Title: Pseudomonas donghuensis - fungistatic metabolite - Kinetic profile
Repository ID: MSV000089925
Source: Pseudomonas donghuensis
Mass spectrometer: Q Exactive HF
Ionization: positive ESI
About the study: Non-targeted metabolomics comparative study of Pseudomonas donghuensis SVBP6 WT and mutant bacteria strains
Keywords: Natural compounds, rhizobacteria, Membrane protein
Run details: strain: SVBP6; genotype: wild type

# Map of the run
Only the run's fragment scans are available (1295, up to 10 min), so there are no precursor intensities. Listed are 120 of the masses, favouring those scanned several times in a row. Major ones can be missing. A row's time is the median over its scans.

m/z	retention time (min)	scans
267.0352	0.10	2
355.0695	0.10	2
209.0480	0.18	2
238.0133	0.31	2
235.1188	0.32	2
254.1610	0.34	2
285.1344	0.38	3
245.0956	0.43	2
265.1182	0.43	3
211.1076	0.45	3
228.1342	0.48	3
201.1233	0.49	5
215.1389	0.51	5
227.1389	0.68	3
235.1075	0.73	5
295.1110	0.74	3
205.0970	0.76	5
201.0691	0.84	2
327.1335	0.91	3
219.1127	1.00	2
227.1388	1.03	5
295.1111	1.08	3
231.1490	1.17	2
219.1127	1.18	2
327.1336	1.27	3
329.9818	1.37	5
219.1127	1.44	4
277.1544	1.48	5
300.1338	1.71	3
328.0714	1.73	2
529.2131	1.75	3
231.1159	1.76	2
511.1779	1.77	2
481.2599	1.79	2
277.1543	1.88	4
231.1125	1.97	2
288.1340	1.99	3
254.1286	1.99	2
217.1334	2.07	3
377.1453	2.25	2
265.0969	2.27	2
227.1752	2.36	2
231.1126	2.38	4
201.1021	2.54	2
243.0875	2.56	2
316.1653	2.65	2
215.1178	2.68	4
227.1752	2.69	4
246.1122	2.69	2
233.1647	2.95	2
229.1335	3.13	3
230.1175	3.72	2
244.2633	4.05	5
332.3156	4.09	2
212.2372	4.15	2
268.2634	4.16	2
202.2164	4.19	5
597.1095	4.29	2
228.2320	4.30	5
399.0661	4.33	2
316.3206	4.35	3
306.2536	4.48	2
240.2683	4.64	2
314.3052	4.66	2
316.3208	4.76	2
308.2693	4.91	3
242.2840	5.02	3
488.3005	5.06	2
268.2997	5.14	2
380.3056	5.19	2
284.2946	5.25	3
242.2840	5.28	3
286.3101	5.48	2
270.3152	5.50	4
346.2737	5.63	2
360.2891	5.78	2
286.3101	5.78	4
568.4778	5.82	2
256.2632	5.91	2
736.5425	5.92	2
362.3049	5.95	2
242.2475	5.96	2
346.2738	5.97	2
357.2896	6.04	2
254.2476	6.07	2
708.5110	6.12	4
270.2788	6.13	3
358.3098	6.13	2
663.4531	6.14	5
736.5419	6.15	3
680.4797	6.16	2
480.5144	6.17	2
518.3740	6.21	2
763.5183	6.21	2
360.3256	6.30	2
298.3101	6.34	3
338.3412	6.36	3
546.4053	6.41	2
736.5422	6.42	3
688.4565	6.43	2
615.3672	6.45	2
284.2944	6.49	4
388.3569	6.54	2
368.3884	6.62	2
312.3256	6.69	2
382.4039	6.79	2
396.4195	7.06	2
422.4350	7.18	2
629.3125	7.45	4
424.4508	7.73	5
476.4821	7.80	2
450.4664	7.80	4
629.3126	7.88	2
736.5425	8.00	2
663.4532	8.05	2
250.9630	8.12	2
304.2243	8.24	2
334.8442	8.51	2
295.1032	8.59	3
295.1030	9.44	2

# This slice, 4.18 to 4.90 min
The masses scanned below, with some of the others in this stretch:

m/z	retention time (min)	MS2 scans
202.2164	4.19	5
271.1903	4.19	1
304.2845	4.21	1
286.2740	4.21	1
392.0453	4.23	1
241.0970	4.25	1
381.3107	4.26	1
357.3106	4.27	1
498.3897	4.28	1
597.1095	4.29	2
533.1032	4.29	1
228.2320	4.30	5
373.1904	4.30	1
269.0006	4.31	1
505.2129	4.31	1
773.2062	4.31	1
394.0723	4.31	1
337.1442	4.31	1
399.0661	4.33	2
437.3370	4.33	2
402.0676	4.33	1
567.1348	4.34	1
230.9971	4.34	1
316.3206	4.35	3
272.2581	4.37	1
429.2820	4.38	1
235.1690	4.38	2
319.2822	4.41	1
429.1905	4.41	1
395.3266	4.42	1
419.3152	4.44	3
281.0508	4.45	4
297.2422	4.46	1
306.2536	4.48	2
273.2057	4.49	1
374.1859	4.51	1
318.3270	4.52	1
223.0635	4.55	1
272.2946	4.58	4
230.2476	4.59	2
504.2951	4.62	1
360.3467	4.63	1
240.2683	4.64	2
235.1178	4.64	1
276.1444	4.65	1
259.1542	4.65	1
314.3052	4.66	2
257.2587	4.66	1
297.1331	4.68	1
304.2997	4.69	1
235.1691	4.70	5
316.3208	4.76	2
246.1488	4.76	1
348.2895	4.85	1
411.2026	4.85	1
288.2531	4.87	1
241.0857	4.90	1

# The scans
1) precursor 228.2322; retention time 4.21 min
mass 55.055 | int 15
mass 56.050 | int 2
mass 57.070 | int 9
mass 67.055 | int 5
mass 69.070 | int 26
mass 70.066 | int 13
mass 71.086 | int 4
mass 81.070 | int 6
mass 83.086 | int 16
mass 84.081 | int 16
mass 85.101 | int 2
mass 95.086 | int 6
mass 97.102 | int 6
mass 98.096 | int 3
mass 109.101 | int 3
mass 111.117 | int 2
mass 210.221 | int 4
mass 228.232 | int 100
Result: Ion C14H30NO+, likely [M+H]+ of C14H29NO; structure open.

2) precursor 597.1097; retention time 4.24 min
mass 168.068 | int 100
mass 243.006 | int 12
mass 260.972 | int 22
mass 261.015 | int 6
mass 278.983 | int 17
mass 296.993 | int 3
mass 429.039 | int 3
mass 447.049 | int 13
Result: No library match. No formula scored well.

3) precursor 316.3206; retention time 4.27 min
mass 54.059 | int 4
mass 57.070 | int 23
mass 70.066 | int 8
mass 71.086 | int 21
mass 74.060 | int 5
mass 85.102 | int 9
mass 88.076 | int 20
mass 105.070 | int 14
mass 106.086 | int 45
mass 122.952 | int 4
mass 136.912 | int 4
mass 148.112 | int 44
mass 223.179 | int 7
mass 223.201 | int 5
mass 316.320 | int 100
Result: The ion is C19H42NO2+.

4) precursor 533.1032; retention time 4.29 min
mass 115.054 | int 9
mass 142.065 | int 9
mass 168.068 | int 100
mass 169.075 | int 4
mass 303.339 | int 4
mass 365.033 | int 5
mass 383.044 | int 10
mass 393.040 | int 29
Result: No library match. No formula scored well. Small ions: 142.065 C10H8N+, 115.054 C9H7+.

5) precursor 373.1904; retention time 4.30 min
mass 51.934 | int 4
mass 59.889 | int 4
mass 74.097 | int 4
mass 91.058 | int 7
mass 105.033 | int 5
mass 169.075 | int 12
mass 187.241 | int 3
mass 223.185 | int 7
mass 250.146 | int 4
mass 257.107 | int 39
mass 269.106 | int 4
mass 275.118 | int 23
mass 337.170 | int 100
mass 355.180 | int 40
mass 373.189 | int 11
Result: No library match. Candidate ion formulas, none certain: C24H25N2O2+ 0.72; C20H31NaO3P+ 0.14; C16H29N4O4S+ 0.11. The first would be C24H24N2O2 as [M+H]+. Precursor loses H2O to 355.180, 2 H2O to 337.170.

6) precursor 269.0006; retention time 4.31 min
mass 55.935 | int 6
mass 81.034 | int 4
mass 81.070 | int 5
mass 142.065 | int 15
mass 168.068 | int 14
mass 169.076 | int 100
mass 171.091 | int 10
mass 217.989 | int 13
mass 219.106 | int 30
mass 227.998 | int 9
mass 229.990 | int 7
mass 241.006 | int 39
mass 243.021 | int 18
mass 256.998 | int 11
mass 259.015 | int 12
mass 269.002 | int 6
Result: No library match. No formula scored well. Precursor loses CO to 241.006.

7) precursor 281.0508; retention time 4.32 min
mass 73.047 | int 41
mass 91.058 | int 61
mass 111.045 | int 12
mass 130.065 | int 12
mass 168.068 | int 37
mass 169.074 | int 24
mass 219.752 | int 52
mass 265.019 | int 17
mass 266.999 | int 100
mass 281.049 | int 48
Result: Reads as siloxane background ion.

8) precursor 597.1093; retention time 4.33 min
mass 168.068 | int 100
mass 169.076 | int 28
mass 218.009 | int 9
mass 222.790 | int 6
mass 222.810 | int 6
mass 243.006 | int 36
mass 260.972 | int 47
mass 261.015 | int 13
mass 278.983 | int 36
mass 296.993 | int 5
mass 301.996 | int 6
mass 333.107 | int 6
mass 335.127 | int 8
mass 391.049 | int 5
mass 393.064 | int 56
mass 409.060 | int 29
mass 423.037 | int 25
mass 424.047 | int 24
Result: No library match. No formula scored well.

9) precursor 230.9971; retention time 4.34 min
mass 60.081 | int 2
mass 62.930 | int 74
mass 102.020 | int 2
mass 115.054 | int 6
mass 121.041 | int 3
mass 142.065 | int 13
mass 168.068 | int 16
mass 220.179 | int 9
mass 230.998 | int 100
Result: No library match. No formula scored well.

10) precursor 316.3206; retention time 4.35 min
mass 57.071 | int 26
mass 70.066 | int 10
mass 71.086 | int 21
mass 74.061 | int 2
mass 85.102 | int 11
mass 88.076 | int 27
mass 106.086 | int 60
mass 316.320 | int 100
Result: The ion is C19H42NO2+.

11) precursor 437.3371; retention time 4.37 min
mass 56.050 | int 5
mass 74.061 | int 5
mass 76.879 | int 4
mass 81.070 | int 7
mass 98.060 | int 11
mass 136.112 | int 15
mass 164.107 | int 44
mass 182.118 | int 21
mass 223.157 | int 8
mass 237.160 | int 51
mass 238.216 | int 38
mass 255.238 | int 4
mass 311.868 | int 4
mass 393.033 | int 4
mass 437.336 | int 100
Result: Ion C25H45N2O4+, likely [M+H]+ of C25H44N2O4; structure open.

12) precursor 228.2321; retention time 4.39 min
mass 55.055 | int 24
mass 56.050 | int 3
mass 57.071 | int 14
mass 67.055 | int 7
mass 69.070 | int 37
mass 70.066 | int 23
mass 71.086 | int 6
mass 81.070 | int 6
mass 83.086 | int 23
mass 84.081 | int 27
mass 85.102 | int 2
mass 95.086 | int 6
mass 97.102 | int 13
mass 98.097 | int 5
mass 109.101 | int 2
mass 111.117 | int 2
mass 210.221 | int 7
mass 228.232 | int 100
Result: Ion C14H30NO+, likely [M+H]+ of C14H29NO; structure open.

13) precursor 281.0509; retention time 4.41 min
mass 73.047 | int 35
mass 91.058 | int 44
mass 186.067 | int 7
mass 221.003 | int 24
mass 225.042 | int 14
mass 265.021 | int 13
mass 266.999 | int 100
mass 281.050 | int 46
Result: Reads as siloxane background ion.

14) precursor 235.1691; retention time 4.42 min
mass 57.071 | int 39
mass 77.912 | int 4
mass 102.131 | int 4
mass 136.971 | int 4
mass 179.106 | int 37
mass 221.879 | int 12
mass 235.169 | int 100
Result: Tentatively 3,5-Ditert-butyl-4-hydroxybenzaldehyde, CC(C)(C)c1cc(C=O)cc(C(C)(C)C)c1O (C15H22O2, [M+H]+).
Possible structures for C15H22O2 [M+H]+ (probability): 52% 3,5-Ditert-butyl-4-hydroxybenzaldehyde, CC(C)(C)c1cc(C=O)cc(C(C)(C)C)c1O; 4% 3,5-Di-tert-butylsalicylaldehyde, CC(C)(C)c1cc(C=O)c(O)c(C(C)(C)C)c1; 44% none of these

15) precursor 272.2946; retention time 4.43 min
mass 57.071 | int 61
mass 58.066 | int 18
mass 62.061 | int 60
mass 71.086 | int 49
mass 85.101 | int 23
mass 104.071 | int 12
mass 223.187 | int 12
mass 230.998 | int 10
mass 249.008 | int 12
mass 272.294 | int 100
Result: Ion C17H38NO+, likely [M+H]+ of C17H37NO; structure open.
Possible structures for C17H37NO [M+H]+ (probability): 12% CCCCCCCCCCCCCC(C)NCCO (in silico); 10% 2-pentadecoxyethanamine, CCCCCCCCCCCCCCCOCCN; 78% none of these

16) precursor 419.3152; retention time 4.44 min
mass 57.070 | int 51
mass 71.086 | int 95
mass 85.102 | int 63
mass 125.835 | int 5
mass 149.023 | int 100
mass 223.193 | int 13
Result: Ion C26H43O4+, likely [M+H]+ of C26H42O4; structure open.

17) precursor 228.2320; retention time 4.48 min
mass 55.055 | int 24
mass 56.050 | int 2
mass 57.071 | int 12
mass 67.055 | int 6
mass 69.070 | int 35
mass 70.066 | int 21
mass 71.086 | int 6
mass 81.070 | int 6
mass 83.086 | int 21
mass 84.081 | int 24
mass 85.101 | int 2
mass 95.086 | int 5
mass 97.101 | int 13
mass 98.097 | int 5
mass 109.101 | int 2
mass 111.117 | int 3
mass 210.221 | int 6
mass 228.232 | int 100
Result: Ion C14H30NO+, likely [M+H]+ of C14H29NO; structure open.

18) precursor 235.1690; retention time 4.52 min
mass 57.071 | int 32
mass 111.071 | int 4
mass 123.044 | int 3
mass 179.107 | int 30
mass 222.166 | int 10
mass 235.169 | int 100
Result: Ion C15H23O2+, likely [M+H]+ of C15H22O2; structure open.
Possible structures for C15H22O2 [M+H]+ (probability): 42% Petasol, C=C(C)C1CC2(C)C(=CC1=O)CCC(O)C2C; 16% 3,5-Ditert-butyl-4-hydroxybenzaldehyde, CC(C)(C)c1cc(C=O)cc(C(C)(C)C)c1O; 4% 3,5-Di-tert-butylsalicylaldehyde, CC(C)(C)c1cc(C=O)c(O)c(C(C)(C)C)c1; 38% none of these

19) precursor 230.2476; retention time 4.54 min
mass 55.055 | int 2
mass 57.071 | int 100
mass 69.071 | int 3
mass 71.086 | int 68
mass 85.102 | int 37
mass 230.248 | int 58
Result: The ion is C14H32NO+.

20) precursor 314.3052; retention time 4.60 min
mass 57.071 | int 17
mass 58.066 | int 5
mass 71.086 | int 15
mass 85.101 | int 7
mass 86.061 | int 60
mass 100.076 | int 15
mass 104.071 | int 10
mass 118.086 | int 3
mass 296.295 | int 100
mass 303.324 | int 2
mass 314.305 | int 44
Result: Ion C19H40NO2+, likely [M+H]+ of C19H39NO2; structure open.

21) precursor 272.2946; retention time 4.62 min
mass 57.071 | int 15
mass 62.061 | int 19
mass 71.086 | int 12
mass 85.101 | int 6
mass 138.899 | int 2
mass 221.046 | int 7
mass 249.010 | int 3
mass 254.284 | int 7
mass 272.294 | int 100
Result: Ion C17H38NO+, likely [M+H]+ of C17H37NO; structure open.
Possible structures for C17H37NO [M+H]+ (probability): 12% CCCCCCCCCCCCCC(C)NCCO (in silico); 10% 2-pentadecoxyethanamine, CCCCCCCCCCCCCCCOCCN; 78% none of these

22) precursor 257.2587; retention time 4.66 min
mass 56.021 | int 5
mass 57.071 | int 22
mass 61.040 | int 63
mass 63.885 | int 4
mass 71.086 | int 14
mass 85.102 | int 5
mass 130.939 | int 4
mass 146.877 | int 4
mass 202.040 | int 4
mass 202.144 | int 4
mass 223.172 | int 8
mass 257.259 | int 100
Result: Ion C15H33N2O+, likely [M+H]+ of C15H32N2O; structure open.
Possible structures for C15H32N2O [M+H]+ (probability): 13% tetradecylurea, CCCCCCCCCCCCCCNC(N)=O; 7% 12-methyltridecylurea, CC(C)CCCCCCCCCCCNC(N)=O; 7% N-methyl-N-tetradecylnitrous amide, CCCCCCCCCCCCCCN(C)N=O; 73% none of these

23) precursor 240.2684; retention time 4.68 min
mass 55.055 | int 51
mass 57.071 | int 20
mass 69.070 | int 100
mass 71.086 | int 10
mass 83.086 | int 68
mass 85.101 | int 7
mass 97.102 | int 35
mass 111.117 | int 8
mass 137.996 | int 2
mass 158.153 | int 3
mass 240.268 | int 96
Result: The ion is C16H34N+.

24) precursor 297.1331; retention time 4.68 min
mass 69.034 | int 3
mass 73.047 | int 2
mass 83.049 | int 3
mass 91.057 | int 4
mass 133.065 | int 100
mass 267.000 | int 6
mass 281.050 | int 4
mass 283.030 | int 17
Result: Ion C15H21O6+, likely [M+H]+ of C15H20O6; structure open.

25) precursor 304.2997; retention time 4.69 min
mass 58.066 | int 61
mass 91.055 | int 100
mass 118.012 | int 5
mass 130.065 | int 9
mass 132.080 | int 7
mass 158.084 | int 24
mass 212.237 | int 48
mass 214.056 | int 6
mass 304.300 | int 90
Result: Benzododecinium, CCCCCCCCCCCC[N+](C)(C)Cc1ccccc1 or a close isomer (C21H38N, [M]+).

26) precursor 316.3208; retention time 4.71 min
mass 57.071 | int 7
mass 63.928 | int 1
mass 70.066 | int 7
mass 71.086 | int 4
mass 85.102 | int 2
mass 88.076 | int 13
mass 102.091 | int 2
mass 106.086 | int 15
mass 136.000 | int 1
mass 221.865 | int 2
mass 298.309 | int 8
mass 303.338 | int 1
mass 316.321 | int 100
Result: The ion is C19H42NO2+.

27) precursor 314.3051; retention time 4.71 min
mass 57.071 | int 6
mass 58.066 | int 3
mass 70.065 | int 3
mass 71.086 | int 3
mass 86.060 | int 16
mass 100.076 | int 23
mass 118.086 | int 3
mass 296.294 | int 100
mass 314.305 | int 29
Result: Ion C19H40NO2+, likely [M+H]+ of C19H39NO2; structure open.

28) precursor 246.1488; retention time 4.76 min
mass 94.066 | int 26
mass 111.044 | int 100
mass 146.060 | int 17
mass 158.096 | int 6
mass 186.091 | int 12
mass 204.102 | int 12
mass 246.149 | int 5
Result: Ion C15H20NO2+, likely [M+H]+ of C15H19NO2; structure open.

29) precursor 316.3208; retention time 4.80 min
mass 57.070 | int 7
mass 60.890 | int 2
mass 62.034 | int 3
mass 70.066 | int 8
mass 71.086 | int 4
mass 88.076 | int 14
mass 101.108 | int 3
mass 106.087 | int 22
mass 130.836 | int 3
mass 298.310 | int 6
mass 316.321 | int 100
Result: The ion is C19H42NO2+.

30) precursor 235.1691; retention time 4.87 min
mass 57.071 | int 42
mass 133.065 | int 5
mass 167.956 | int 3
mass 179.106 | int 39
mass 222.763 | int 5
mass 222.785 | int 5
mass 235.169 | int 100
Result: Ion C15H23O2+, likely [M+H]+ of C15H22O2; structure open.

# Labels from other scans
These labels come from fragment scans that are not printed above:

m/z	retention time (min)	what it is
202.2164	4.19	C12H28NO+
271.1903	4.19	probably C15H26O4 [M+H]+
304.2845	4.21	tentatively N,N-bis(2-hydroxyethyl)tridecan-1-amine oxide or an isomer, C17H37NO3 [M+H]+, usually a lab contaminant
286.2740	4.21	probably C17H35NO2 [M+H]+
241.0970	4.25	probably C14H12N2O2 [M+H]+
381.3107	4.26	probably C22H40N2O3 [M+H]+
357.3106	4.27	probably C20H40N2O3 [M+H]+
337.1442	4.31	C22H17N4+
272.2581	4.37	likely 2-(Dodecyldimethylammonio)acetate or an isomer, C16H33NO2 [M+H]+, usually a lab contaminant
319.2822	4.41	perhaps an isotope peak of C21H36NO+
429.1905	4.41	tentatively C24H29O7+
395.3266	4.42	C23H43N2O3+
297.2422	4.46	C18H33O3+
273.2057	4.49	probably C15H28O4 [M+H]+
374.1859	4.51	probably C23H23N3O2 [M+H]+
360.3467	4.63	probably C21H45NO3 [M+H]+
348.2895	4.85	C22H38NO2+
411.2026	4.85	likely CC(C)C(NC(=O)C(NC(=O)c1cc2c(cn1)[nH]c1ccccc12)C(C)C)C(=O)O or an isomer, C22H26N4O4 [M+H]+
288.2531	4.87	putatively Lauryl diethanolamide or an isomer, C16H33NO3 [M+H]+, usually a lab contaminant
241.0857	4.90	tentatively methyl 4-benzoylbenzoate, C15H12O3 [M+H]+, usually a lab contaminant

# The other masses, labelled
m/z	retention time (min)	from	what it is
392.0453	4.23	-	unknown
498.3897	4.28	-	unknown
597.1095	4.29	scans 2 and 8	unknown
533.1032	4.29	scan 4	unknown
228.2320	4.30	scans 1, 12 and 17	probably C14H29NO [M+H]+
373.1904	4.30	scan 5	unknown
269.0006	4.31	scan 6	unknown
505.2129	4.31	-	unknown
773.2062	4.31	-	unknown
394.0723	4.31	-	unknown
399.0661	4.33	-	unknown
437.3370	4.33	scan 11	probably C25H44N2O4 [M+H]+
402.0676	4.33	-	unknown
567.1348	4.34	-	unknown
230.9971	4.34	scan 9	unknown
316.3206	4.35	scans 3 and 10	C19H42NO2+
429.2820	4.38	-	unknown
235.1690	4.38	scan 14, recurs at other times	tentatively 3,5-Ditert-butyl-4-hydroxybenzaldehyde, C15H22O2 [M+H]+, usually a lab contaminant (perhaps background, or a peak's tail)
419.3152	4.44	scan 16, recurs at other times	probably C26H42O4 [M+H]+ (perhaps background, or a peak's tail)
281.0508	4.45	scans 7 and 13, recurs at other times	probably a siloxane background ion (perhaps background, or a peak's tail)
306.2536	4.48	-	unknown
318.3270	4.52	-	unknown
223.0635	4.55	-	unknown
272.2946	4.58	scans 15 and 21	probably C17H37NO [M+H]+
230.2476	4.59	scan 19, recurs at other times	C14H32NO+ (perhaps background, or a peak's tail)
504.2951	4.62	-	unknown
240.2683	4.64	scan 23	C16H34N+
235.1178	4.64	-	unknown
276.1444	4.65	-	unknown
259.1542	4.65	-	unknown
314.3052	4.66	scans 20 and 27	probably C19H39NO2 [M+H]+
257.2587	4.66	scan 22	probably C15H32N2O [M+H]+
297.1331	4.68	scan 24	probably C15H20O6 [M+H]+
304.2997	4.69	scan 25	Benzododecinium or an isomer, C21H38N [M]+, usually a lab contaminant
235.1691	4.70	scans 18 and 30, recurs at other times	probably C15H22O2 [M+H]+ (perhaps background, or a peak's tail)
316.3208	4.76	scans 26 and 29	C19H42NO2+
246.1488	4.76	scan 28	probably C15H19NO2 [M+H]+